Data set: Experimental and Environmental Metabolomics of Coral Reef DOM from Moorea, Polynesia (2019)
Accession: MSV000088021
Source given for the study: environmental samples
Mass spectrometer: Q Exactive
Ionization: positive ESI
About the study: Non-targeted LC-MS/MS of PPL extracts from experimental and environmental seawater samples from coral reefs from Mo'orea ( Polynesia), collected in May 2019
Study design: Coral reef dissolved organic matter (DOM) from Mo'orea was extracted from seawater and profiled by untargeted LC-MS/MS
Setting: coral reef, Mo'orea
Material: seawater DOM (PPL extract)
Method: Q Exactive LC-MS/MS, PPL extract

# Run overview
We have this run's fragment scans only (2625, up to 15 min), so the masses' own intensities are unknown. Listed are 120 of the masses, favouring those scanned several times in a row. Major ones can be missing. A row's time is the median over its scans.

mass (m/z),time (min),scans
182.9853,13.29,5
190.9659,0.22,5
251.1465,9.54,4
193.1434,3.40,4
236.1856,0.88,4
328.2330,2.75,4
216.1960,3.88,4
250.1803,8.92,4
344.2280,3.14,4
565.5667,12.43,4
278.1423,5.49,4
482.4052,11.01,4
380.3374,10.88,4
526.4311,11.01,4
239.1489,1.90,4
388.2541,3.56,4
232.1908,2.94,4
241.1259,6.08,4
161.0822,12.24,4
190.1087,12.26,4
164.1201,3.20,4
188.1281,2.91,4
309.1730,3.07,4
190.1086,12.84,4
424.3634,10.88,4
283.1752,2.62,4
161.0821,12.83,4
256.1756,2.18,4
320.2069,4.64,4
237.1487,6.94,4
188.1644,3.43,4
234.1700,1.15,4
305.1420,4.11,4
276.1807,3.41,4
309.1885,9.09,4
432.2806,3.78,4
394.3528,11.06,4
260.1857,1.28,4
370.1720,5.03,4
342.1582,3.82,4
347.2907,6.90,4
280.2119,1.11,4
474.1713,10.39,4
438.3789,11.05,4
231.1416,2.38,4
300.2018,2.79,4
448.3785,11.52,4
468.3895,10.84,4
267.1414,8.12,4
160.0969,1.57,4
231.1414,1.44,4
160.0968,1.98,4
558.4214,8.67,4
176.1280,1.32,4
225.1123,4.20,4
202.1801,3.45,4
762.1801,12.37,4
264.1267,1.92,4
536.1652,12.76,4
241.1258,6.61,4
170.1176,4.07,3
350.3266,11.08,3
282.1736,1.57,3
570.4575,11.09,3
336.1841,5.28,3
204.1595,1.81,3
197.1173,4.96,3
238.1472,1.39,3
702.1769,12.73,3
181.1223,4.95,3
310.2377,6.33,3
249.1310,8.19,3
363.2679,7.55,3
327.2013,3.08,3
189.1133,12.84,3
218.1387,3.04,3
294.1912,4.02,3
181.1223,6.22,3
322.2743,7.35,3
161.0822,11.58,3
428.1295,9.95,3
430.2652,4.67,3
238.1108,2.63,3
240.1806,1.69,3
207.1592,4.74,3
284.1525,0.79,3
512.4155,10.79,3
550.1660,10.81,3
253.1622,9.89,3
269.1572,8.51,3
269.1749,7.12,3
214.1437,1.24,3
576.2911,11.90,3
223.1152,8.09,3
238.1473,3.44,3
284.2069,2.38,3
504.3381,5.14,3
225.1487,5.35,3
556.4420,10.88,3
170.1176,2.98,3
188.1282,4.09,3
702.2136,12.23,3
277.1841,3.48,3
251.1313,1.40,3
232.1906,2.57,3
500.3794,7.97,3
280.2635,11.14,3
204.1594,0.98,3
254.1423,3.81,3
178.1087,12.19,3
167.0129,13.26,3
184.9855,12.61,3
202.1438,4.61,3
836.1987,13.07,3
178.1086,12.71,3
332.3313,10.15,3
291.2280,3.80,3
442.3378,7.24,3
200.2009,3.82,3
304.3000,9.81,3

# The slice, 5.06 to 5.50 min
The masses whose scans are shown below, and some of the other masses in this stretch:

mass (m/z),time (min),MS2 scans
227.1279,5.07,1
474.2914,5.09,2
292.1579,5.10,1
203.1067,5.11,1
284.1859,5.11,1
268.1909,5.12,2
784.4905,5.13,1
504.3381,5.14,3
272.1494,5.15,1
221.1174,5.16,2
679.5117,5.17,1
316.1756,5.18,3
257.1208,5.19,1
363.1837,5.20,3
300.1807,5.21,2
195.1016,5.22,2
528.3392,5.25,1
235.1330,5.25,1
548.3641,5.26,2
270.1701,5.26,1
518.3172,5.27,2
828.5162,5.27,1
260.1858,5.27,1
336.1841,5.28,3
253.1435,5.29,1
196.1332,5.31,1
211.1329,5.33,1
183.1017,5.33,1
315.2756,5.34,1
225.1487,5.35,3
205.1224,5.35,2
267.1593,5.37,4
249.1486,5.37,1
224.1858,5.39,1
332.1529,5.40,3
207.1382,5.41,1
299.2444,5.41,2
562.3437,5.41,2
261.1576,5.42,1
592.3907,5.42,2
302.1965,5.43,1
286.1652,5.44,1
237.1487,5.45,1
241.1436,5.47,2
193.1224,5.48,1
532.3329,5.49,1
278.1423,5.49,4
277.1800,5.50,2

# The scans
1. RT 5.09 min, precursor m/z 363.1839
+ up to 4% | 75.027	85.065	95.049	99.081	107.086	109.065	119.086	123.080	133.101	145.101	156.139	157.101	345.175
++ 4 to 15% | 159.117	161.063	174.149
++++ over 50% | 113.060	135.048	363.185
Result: By mass alone: 159.117 C12H15+, 113.060 C6H9O2+. Formula candidates: C18H27N4O2S+ 0.48. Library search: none.

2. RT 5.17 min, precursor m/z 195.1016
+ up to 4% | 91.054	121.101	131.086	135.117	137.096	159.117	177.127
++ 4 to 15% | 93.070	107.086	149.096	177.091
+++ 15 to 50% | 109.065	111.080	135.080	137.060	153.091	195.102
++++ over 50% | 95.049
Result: The ion is C11H15O3+. Estimated probability 1.00.
Assigned peaks:
m/z 93.070 C7H9+ (loss of C4H6O3)
m/z 95.049 C6H7O+ (loss of C5H8O2)
m/z 107.086 C8H11+ (loss of C3H4O3)
m/z 109.065 C7H9O+ (loss of C4H6O2)
m/z 111.080 C7H11O+ (loss of C4H4O2)
m/z 135.080 C9H11O+ (loss of C2H4O2)
m/z 137.060 C8H9O2+ (loss of C3H6O)
m/z 149.096 C10H13O+ (loss of CH2O2)
m/z 153.091 C9H13O2+ (loss of C2H2O)
m/z 177.091 C11H13O2+ (loss of H2O)
m/z 195.102 C11H15O3+ precursor

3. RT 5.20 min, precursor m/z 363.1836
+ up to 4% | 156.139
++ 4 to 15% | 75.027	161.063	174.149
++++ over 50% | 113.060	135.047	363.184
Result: By mass alone: 113.060 C6H9O2+. Formula: undetermined. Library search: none.

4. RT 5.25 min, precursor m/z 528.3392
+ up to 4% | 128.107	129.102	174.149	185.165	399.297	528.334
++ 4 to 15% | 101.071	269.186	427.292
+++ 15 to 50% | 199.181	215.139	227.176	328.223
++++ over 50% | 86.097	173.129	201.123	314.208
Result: Likely formula C25H45N5O7 ([M+H]+, ion C25H46N5O7+). Estimated probability 0.97.
Assigned peaks:
m/z 86.097 C5H12N+
m/z 101.071 C4H9N2O+
m/z 173.129 C8H17N2O2+
m/z 199.181 C11H23N2O+
m/z 201.123 C9H17N2O3+
m/z 215.139 C10H19N2O3+
m/z 227.176 C12H23N2O2+
m/z 269.186 C14H25N2O3+
m/z 314.208 C15H28N3O4+
m/z 328.223 C16H30N3O4+
m/z 427.292 C21H39N4O5+ (loss of C4H7NO2)
m/z 528.334 C25H46N5O7+ precursor

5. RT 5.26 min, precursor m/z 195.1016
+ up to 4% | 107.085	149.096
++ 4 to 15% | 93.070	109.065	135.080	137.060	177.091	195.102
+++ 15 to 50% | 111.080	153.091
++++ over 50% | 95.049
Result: The ion is C11H15O3+. Estimated probability 1.00.
Assigned peaks:
m/z 93.070 C7H9+ (loss of C4H6O3)
m/z 95.049 C6H7O+ (loss of C5H8O2)
m/z 109.065 C7H9O+ (loss of C4H6O2)
m/z 111.080 C7H11O+ (loss of C4H4O2)
m/z 135.080 C9H11O+ (loss of C2H4O2)
m/z 137.060 C8H9O2+ (loss of C3H6O)
m/z 153.091 C9H13O2+ (loss of C2H2O)
m/z 177.091 C11H13O2+ (loss of H2O)
m/z 195.102 C11H15O3+ precursor

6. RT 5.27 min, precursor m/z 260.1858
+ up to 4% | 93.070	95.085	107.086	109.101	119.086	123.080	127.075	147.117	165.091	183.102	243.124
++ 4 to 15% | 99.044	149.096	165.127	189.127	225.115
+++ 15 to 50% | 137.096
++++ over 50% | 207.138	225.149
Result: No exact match. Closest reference: a known compound, CC(C)(O)C1CC=C(CCO)C(O)C1 ([M+NH4]+ 218.1751), shifted by +42.0106 (+C2H2O). That gives C13H22O4 ([M+NH4]+). The link is tentative.
Assigned peaks:
m/z 93.070 C7H9+
m/z 95.085 C7H11+ (loss of C6H15NO4)
m/z 107.086 C8H11+
m/z 119.086 C9H11+
m/z 123.080 C8H11O+
m/z 137.096 C9H13O+
m/z 147.117 C11H15+
m/z 149.096 C10H13O+
m/z 165.091 C10H13O2+
m/z 165.127 C11H17O+
m/z 189.127 C13H17O+
m/z 207.138 C13H19O2+ (loss of 2 H2O + NH3)
m/z 225.149 C13H21O3+ (loss of H2O + NH3)

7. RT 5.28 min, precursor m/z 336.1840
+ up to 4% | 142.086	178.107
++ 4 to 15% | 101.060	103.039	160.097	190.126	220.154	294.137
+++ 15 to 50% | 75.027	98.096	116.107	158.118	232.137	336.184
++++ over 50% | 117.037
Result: Ion formula probably C15H30NO5S+. Estimated probability 0.88.
Assigned peaks:
m/z 75.027 C3H7S+
m/z 98.096 C6H12N+
m/z 101.060 C5H9O2+
m/z 103.039 C4H7O3+
m/z 116.107 C6H14NO+
m/z 117.037 C5H9OS+
m/z 158.118 C8H16NO2+ (loss of C7H14O3S)
m/z 160.097 C7H14NO3+ (loss of C8H16O2S)
m/z 190.126 C9H20NOS+ (loss of C6H10O4)
m/z 220.154 C10H22NO4+ (loss of C5H8OS)
m/z 232.137 C11H22NO2S+ (loss of C4H8O3)
m/z 294.137 C12H24NO5S+ (loss of C3H6)
m/z 336.184 C15H30NO5S+ precursor

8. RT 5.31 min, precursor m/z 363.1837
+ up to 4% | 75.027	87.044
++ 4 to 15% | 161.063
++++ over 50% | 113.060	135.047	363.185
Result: Formula candidates: C17H31O6S+ 0.69. If right, neutral C17H30O6S, [M+H]+. If C17H31O6S+: assigned product ions: 161.063 C7H13O2S+, 135.047 C5H11O2S+, 113.060 C6H9O2+. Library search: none.

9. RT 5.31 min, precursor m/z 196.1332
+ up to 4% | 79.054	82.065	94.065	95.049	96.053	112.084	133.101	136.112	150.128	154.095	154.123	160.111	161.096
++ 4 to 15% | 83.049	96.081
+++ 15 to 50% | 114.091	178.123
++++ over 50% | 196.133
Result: The ion is C11H18NO2+. Estimated probability 1.00.
Assigned peaks:
m/z 82.065 C5H8N+ (loss of C6H10O2)
m/z 83.049 C5H7O+ (loss of C6H11NO)
m/z 94.065 C6H8N+ (loss of C5H10O2)
m/z 95.049 C6H7O+ (loss of C5H11NO)
m/z 96.081 C6H10N+ (loss of C5H8O2)
m/z 114.091 C6H12NO+ (loss of C5H6O)
m/z 150.128 C10H16N+ (loss of CH2O2)
m/z 178.123 C11H16NO+ (loss of H2O)
m/z 196.133 C11H18NO2+ precursor

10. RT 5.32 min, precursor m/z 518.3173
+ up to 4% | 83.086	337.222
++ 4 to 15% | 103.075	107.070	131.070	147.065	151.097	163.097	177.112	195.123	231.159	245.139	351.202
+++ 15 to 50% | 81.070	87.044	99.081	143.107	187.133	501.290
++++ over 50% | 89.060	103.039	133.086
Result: Likely formula C22H44O12 ([M+NH4]+, ion C22H48NO12+). Estimated probability 1.00.
Assigned peaks:
m/z 81.070 C6H9+
m/z 87.044 C4H7O2+
m/z 89.060 C4H9O2+
m/z 99.081 C6H11O+
m/z 103.039 C4H7O3+
m/z 103.075 C5H11O2+
m/z 107.070 C4H11O3+
m/z 131.070 C6H11O3+
m/z 133.086 C6H13O3+
m/z 143.107 C8H15O2+
m/z 147.065 C6H11O4+
m/z 151.097 C6H15O4+
m/z 163.097 C7H15O4+
m/z 177.112 C8H17O4+
m/z 187.133 C10H19O3+
m/z 195.123 C8H19O5+
m/z 231.159 C12H23O4+
m/z 245.139 C12H21O5+
m/z 501.290 C22H45O12+ (loss of NH3)

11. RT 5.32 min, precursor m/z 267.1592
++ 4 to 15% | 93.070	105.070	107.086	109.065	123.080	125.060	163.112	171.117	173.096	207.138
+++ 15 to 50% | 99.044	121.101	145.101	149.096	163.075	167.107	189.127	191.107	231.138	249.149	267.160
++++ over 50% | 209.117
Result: The ion is C15H23O4+. Estimated probability 1.00.
Assigned peaks:
m/z 93.070 C7H9+ (loss of C8H14O4)
m/z 99.044 C5H7O2+ (loss of C10H16O2)
m/z 105.070 C8H9+ (loss of C7H14O4)
m/z 107.086 C8H11+ (loss of C7H12O4)
m/z 109.065 C7H9O+ (loss of C8H14O3)
m/z 121.101 C9H13+ (loss of C6H10O4)
m/z 123.080 C8H11O+ (loss of C7H12O3)
m/z 125.060 C7H9O2+ (loss of C8H14O2)
m/z 145.101 C11H13+ (loss of C4H10O4)
m/z 149.096 C10H13O+ (loss of C5H10O3)
m/z 163.075 C10H11O2+ (loss of C5H12O2)
m/z 163.112 C11H15O+ (loss of C4H8O3)
m/z 167.107 C10H15O2+ (loss of C5H8O2)
m/z 171.117 C13H15+
m/z 173.096 C12H13O+
m/z 189.127 C13H17O+ (loss of C2H6O3)
m/z 191.107 C12H15O2+ (loss of C3H8O2)
m/z 207.138 C13H19O2+ (loss of C2H4O2)
m/z 209.117 C12H17O3+ (loss of C3H6O)
m/z 231.138 C15H19O2+ (loss of 2 H2O)
m/z 249.149 C15H21O3+ (loss of H2O)
m/z 267.160 C15H23O4+ precursor

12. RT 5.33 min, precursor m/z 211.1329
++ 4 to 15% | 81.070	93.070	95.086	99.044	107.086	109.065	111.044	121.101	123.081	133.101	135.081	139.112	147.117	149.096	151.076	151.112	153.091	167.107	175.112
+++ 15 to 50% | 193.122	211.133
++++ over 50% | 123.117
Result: Likely formula C12H18O3 ([M+H]+, ion C12H19O3+). Estimated probability 0.87.
Assigned peaks:
m/z 81.070 C6H9+ (loss of C6H10O3)
m/z 93.070 C7H9+ (loss of C5H10O3)
m/z 95.086 C7H11+ (loss of C5H8O3)
m/z 99.044 C5H7O2+ (loss of C7H12O)
m/z 107.086 C8H11+ (loss of C4H8O3)
m/z 109.065 C7H9O+ (loss of C5H10O2)
m/z 111.044 C6H7O2+ (loss of C6H12O)
m/z 121.101 C9H13+ (loss of C3H6O3)
m/z 123.081 C8H11O+ (loss of C4H8O2)
m/z 123.117 C9H15+ (loss of C3H4O3)
m/z 133.101 C10H13+ (loss of C2H6O3)
m/z 135.081 C9H11O+ (loss of C3H8O2)
m/z 139.112 C9H15O+ (loss of C3H4O2)
m/z 147.117 C11H15+ (loss of CH2O2 + H2O)
m/z 149.096 C10H13O+ (loss of C2H6O2)
m/z 151.076 C9H11O2+ (loss of C3H8O)
m/z 151.112 C10H15O+ (loss of C2H4O2)
m/z 153.091 C9H13O2+ (loss of C3H6O)
m/z 167.107 C10H15O2+ (loss of C2H4O)
m/z 175.112 C12H15O+ (loss of 2 H2O)
m/z 193.122 C12H17O2+ (loss of H2O)
m/z 211.133 C12H19O3+ precursor

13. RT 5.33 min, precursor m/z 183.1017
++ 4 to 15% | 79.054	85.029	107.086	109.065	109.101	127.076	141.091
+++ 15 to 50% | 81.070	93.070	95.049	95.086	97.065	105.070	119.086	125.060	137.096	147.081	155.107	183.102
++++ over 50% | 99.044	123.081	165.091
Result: The ion is C10H15O3+. Estimated probability 1.00.
Assigned peaks:
m/z 79.054 C6H7+ (loss of C4H8O3)
m/z 81.070 C6H9+ (loss of C4H6O3)
m/z 85.029 C4H5O2+ (loss of C6H10O)
m/z 93.070 C7H9+ (loss of C3H6O3)
m/z 95.049 C6H7O+ (loss of C4H8O2)
m/z 95.086 C7H11+ (loss of C3H4O3)
m/z 97.065 C6H9O+ (loss of C4H6O2)
m/z 99.044 C5H7O2+ (loss of C5H8O)
m/z 105.070 C8H9+ (loss of C2H6O3)
m/z 107.086 C8H11+ (loss of C2H4O3)
m/z 109.065 C7H9O+ (loss of C3H6O2)
m/z 109.101 C8H13+ (loss of C2H2O3)
m/z 119.086 C9H11+ (loss of CH2O2 + H2O)
m/z 123.081 C8H11O+ (loss of C2H4O2)
m/z 125.060 C7H9O2+ (loss of C3H6O)
m/z 127.076 C7H11O2+ (loss of C3H4O)
m/z 137.096 C9H13O+ (loss of CH2O2)
m/z 141.091 C8H13O2+ (loss of C2H2O)
m/z 147.081 C10H11O+ (loss of 2 H2O)
m/z 155.107 C9H15O2+ (loss of CO)
m/z 165.091 C10H13O2+ (loss of H2O)
m/z 183.102 C10H15O3+ precursor

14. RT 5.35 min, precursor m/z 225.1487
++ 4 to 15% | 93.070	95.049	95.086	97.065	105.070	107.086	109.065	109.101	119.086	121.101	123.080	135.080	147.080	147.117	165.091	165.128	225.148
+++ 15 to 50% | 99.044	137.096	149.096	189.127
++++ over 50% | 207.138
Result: Elutes with scan 6, and together they fit one molecule, C13H22O4, as [M+NH4]+ there and [M+H-H2O]+ here. The ion is then C13H21O3+.
Assigned peaks:
m/z 93.070 C7H9+ (loss of C6H12O3)
m/z 95.049 C6H7O+ (loss of C7H14O2)
m/z 95.086 C7H11+ (loss of C6H10O3)
m/z 97.065 C6H9O+ (loss of C7H12O2)
m/z 99.044 C5H7O2+ (loss of C8H14O)
m/z 105.070 C8H9+ (loss of C5H12O3)
m/z 107.086 C8H11+ (loss of C5H10O3)
m/z 109.065 C7H9O+ (loss of C6H12O2)
m/z 109.101 C8H13+ (loss of C5H8O3)
m/z 119.086 C9H11+ (loss of C4H10O3)
m/z 121.101 C9H13+ (loss of C4H8O3)
m/z 123.080 C8H11O+ (loss of C5H10O2)
m/z 135.080 C9H11O+ (loss of C4H10O2)
m/z 137.096 C9H13O+ (loss of C4H8O2)
m/z 147.080 C10H11O+
m/z 147.117 C11H15+ (loss of C2H6O3)
m/z 149.096 C10H13O+ (loss of C3H8O2)
m/z 165.091 C10H13O2+ (loss of C3H8O)
m/z 165.128 C11H17O+ (loss of C2H4O2)
m/z 189.127 C13H17O+ (loss of 2 H2O)
m/z 207.138 C13H19O2+ (loss of H2O)
m/z 225.148 C13H21O3+ precursor

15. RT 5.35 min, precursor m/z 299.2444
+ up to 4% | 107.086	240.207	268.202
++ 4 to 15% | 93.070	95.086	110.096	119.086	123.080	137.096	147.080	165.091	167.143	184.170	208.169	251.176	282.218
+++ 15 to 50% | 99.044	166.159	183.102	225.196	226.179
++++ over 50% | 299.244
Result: Precursor loses NH3 to 282.218, CH5N to 268.202. By mass alone: 166.159 C11H20N+, 119.086 C9H11+, 110.096 C7H12N+, 107.086 C8H11+, 99.044 C5H7O2+, 95.086 C7H11+, 93.070 C7H9+. Formula: undetermined. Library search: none.

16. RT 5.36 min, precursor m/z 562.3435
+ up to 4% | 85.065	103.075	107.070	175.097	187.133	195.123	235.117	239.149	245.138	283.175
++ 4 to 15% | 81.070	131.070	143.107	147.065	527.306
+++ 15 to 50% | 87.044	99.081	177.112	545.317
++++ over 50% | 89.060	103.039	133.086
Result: Likely formula C24H48O13 ([M+NH4]+, ion C24H52NO13+). Estimated probability 1.00.
Assigned peaks:
m/z 81.070 C6H9+
m/z 87.044 C4H7O2+
m/z 89.060 C4H9O2+
m/z 99.081 C6H11O+
m/z 103.039 C4H7O3+
m/z 131.070 C6H11O3+
m/z 133.086 C6H13O3+
m/z 143.107 C8H15O2+
m/z 147.065 C6H11O4+
m/z 177.112 C8H17O4+
m/z 527.306 C24H47O12+ (loss of H2O + NH3)
m/z 545.317 C24H49O13+ (loss of NH3)

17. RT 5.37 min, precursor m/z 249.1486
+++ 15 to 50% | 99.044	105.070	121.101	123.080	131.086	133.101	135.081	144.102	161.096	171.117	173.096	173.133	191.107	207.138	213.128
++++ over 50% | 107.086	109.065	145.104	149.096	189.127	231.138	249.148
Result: The ion is C15H21O3+. Estimated probability 1.00.
Assigned peaks:
m/z 99.044 C5H7O2+ (loss of C10H14O)
m/z 105.070 C8H9+ (loss of C7H12O3)
m/z 107.086 C8H11+ (loss of C7H10O3)
m/z 109.065 C7H9O+ (loss of C8H12O2)
m/z 121.101 C9H13+ (loss of C6H8O3)
m/z 123.080 C8H11O+ (loss of C7H10O2)
m/z 131.086 C10H11+ (loss of C5H10O3)
m/z 133.101 C10H13+ (loss of C5H8O3)
m/z 135.081 C9H11O+ (loss of C6H10O2)
m/z 149.096 C10H13O+ (loss of C5H8O2)
m/z 161.096 C11H13O+ (loss of C4H8O2)
m/z 171.117 C13H15+ (loss of C2H6O3)
m/z 173.096 C12H13O+ (loss of C3H8O2)
m/z 173.133 C13H17+ (loss of C2H4O3)
m/z 189.127 C13H17O+ (loss of C2H4O2)
m/z 191.107 C12H15O2+ (loss of C3H6O)
m/z 207.138 C13H19O2+ (loss of C2H2O)
m/z 213.128 C15H17O+ (loss of 2 H2O)
m/z 231.138 C15H19O2+ (loss of H2O)
m/z 249.148 C15H21O3+ precursor

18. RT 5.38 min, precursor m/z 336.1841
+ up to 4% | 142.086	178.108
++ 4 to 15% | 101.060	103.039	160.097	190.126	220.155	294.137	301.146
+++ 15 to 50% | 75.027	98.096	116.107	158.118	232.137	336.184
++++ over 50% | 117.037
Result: Ion formula probably C15H30NO5S+. Estimated probability 0.88.
Assigned peaks:
m/z 75.027 C3H7S+
m/z 98.096 C6H12N+
m/z 101.060 C5H9O2+
m/z 103.039 C4H7O3+
m/z 116.107 C6H14NO+
m/z 117.037 C5H9OS+
m/z 158.118 C8H16NO2+ (loss of C7H14O3S)
m/z 160.097 C7H14NO3+ (loss of C8H16O2S)
m/z 190.126 C9H20NOS+ (loss of C6H10O4)
m/z 220.155 C10H22NO4+ (loss of C5H8OS)
m/z 232.137 C11H22NO2S+ (loss of C4H8O3)
m/z 294.137 C12H24NO5S+ (loss of C3H6)
m/z 301.146 C15H25O4S+ (loss of H2O + NH3)
m/z 336.184 C15H30NO5S+ precursor

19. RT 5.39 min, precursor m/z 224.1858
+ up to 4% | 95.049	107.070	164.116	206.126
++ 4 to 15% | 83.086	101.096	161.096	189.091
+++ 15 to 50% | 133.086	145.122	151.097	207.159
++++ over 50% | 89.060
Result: Best structure, with high confidence: Triethylene glycol monobutyl ether, CCCCOCCOCCOCCO (C10H22O4, [M+NH4]+). Estimated probability 0.96.
Assigned peaks:
m/z 83.086 C6H11+
m/z 89.060 C4H9O2+ from *CCOCCO
m/z 101.096 C6H13O+ from *CCOCCCC
m/z 145.122 C8H17O2+ from *CCOCCOCCCC
m/z 151.097 C6H15O4+ from *OCCOCCOCCO
m/z 207.159 C10H23O4+ (loss of NH3)
Possible structures for C10H22O4 [M+NH4]+ (probability):
Triethylene glycol monobutyl ether, CCCCOCCOCCOCCO 0.96
none of these 0.04

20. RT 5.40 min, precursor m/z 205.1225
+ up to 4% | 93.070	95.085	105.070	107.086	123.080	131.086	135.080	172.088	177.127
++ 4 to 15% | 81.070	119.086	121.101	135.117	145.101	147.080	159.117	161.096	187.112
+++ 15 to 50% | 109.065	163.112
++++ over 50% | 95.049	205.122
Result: The ion is C13H17O2+. Estimated probability 1.00.
Assigned peaks:
m/z 81.070 C6H9+ (loss of C7H8O2)
m/z 95.049 C6H7O+ (loss of C7H10O)
m/z 109.065 C7H9O+ (loss of C6H8O)
m/z 119.086 C9H11+ (loss of C4H6O2)
m/z 121.101 C9H13+ (loss of C4H4O2)
m/z 135.117 C10H15+ (loss of C3H2O2)
m/z 145.101 C11H13+ (loss of C2H4O2)
m/z 147.080 C10H11O+ (loss of C3H6O)
m/z 159.117 C12H15+ (loss of CH2O2)
m/z 161.096 C11H13O+ (loss of C2H4O)
m/z 163.112 C11H15O+ (loss of C2H2O)
m/z 187.112 C13H15O+ (loss of H2O)
m/z 205.122 C13H17O2+ precursor

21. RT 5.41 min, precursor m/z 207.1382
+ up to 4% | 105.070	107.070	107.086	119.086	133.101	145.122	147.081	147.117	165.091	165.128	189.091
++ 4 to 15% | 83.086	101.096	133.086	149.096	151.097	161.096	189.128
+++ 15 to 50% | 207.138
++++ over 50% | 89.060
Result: The ion is C13H19O2+. Estimated probability 1.00.
Assigned peaks:
m/z 83.086 C6H11+ (loss of C7H8O2)
m/z 101.096 C6H13O+ (loss of C7H6O)
m/z 149.096 C10H13O+ (loss of C3H6O)
m/z 161.096 C11H13O+ (loss of C2H6O)
m/z 189.128 C13H17O+ (loss of H2O)
m/z 207.138 C13H19O2+ precursor

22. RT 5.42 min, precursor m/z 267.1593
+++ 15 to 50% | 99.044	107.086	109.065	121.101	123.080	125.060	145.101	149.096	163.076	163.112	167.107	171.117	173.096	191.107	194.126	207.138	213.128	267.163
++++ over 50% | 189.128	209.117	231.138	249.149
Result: The ion is C15H23O4+. Estimated probability 1.00.
Assigned peaks:
m/z 99.044 C5H7O2+ (loss of C10H16O2)
m/z 107.086 C8H11+ (loss of C7H12O4)
m/z 109.065 C7H9O+ (loss of C8H14O3)
m/z 121.101 C9H13+ (loss of C6H10O4)
m/z 123.080 C8H11O+ (loss of C7H12O3)
m/z 125.060 C7H9O2+ (loss of C8H14O2)
m/z 145.101 C11H13+ (loss of C4H10O4)
m/z 149.096 C10H13O+ (loss of C5H10O3)
m/z 163.076 C10H11O2+ (loss of C5H12O2)
m/z 163.112 C11H15O+ (loss of C4H8O3)
m/z 167.107 C10H15O2+ (loss of C5H8O2)
m/z 171.117 C13H15+
m/z 173.096 C12H13O+
m/z 189.128 C13H17O+ (loss of C2H6O3)
m/z 191.107 C12H15O2+ (loss of C3H8O2)
m/z 207.138 C13H19O2+ (loss of C2H4O2)
m/z 209.117 C12H17O3+ (loss of C3H6O)
m/z 213.128 C15H17O+ (loss of 3 H2O)
m/z 231.138 C15H19O2+ (loss of 2 H2O)
m/z 249.149 C15H21O3+ (loss of H2O)

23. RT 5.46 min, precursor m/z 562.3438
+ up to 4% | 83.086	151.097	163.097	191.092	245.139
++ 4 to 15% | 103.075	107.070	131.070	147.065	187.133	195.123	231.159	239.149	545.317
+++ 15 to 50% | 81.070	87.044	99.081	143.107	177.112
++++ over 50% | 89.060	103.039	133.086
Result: Likely formula C24H48O13 ([M+NH4]+, ion C24H52NO13+). Estimated probability 1.00.
Assigned peaks:
m/z 81.070 C6H9+
m/z 87.044 C4H7O2+
m/z 89.060 C4H9O2+
m/z 99.081 C6H11O+
m/z 103.039 C4H7O3+
m/z 103.075 C5H11O2+
m/z 107.070 C4H11O3+
m/z 131.070 C6H11O3+
m/z 133.086 C6H13O3+
m/z 143.107 C8H15O2+
m/z 147.065 C6H11O4+
m/z 177.112 C8H17O4+
m/z 187.133 C10H19O3+
m/z 195.123 C8H19O5+
m/z 231.159 C12H23O4+
m/z 239.149 C10H23O6+
m/z 545.317 C24H49O13+ (loss of NH3)

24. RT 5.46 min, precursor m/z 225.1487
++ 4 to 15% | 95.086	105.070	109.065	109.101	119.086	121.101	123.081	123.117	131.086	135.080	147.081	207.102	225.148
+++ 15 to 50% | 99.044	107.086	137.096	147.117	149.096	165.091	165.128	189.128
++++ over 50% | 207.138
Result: Comes out with scan 6, and the two masses fit one molecule, C13H22O4, as [M+NH4]+ there and [M+H-H2O]+ here. The ion is then C13H21O3+.
Assigned peaks:
m/z 95.086 C7H11+ (loss of C6H10O3)
m/z 99.044 C5H7O2+ (loss of C8H14O)
m/z 105.070 C8H9+ (loss of C5H12O3)
m/z 107.086 C8H11+ (loss of C5H10O3)
m/z 109.065 C7H9O+ (loss of C6H12O2)
m/z 109.101 C8H13+ (loss of C5H8O3)
m/z 119.086 C9H11+ (loss of C4H10O3)
m/z 121.101 C9H13+ (loss of C4H8O3)
m/z 123.081 C8H11O+ (loss of C5H10O2)
m/z 131.086 C10H11+
m/z 137.096 C9H13O+ (loss of C4H8O2)
m/z 147.081 C10H11O+
m/z 147.117 C11H15+ (loss of C2H6O3)
m/z 149.096 C10H13O+ (loss of C3H8O2)
m/z 165.091 C10H13O2+ (loss of C3H8O)
m/z 165.128 C11H17O+ (loss of C2H4O2)
m/z 189.128 C13H17O+ (loss of 2 H2O)
m/z 207.138 C13H19O2+ (loss of H2O)
m/z 225.148 C13H21O3+ precursor

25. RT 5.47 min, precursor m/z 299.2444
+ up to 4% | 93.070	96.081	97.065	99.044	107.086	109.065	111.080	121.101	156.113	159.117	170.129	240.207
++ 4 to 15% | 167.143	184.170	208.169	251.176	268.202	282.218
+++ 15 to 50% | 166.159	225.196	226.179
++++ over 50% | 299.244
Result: Formula only (level 4): C15H30N4O2, [M+H]+.
Assigned peaks:
m/z 93.070 C7H9+
m/z 96.081 C6H10N+
m/z 97.065 C6H9O+
m/z 99.044 C5H7O2+
m/z 107.086 C8H11+ (loss of C7H20N4O2)
m/z 109.065 C7H9O+ (loss of C8H22N4O)
m/z 111.080 C7H11O+ (loss of C8H20N4O)
m/z 121.101 C9H13+ (loss of C6H18N4O2)
m/z 156.113 C7H14N3O+ (loss of C8H17NO)
m/z 159.117 C12H15+
m/z 166.159 C11H20N+ (loss of C4H11N3O2)
m/z 167.143 C11H19O+ (loss of C4H12N4O)
m/z 170.129 C8H16N3O+ (loss of C7H15NO)
m/z 184.170 C11H22NO+ (loss of C4H9N3O)
m/z 208.169 C13H22NO+ (loss of C2H9N3O)
m/z 225.196 C13H25N2O+ (loss of C2H6N2O)
m/z 226.179 C13H24NO2+ (loss of C2H7N3)
m/z 240.207 C13H26N3O+ (loss of C2H5NO)
m/z 268.202 C14H26N3O2+ (loss of CH5N)
m/z 282.218 C15H28N3O2+ (loss of NH3)
m/z 299.244 C15H31N4O2+ precursor

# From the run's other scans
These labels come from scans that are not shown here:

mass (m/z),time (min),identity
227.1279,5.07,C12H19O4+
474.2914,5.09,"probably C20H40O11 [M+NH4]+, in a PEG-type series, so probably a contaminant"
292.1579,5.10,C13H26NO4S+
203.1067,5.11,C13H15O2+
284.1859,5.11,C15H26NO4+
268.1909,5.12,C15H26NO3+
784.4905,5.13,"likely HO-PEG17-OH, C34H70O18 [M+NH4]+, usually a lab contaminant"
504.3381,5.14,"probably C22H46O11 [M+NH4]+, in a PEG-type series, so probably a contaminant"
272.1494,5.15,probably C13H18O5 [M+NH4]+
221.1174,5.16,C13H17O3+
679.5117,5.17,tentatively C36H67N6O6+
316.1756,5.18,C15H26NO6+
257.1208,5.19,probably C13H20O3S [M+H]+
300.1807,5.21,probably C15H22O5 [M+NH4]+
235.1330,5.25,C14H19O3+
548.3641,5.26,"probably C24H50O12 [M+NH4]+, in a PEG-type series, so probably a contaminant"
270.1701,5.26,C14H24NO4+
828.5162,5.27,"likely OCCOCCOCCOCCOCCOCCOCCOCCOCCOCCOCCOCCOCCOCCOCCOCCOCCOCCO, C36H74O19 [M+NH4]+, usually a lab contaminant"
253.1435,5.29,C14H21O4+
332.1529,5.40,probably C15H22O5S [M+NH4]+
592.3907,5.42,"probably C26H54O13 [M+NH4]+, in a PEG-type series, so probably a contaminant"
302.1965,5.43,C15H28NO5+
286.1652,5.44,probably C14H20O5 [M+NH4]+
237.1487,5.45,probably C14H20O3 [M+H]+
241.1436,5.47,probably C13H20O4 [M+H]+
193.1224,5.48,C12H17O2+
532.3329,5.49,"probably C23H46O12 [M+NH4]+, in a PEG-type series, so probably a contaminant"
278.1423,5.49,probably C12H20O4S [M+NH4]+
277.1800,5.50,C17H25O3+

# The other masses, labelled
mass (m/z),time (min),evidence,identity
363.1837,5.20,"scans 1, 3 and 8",unknown
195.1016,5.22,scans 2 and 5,C11H15O3+
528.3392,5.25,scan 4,probably C25H45N5O7 [M+H]+
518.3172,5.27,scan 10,"probably C22H44O12 [M+NH4]+, in a PEG-type series, so probably a contaminant"
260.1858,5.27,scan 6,probably C13H22O4 [M+NH4]+
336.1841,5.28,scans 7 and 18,tentatively C15H30NO5S+
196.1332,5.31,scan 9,C11H18NO2+
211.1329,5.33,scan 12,probably C12H18O3 [M+H]+
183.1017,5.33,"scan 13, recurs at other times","C10H15O3+ (perhaps background, or a peak's tail)"
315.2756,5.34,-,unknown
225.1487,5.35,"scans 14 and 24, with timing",probably [M+H-H2O]+ of the molecule that gives 260.1858 (C13H22O4)
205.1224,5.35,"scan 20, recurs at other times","C13H17O2+ (perhaps background, or a peak's tail)"
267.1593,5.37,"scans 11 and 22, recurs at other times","C15H23O4+ (perhaps background, or a peak's tail)"
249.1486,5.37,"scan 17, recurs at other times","C15H21O3+ (perhaps background, or a peak's tail)"
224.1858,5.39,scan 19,"Triethylene glycol monobutyl ether, C10H22O4 [M+NH4]+, usually a lab contaminant"
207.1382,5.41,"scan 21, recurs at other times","C13H19O2+ (perhaps background, or a peak's tail)"
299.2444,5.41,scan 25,probably C15H30N4O2 [M+H]+
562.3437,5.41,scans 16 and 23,"probably C24H48O13 [M+NH4]+, in a PEG-type series, so probably a contaminant"
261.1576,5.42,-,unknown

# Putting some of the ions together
- At 5.27 min, 2 masses probably come from one molecule, C13H22O4: 260.1858 [M+NH4]+ and 225.1487 [M+H-H2O]+.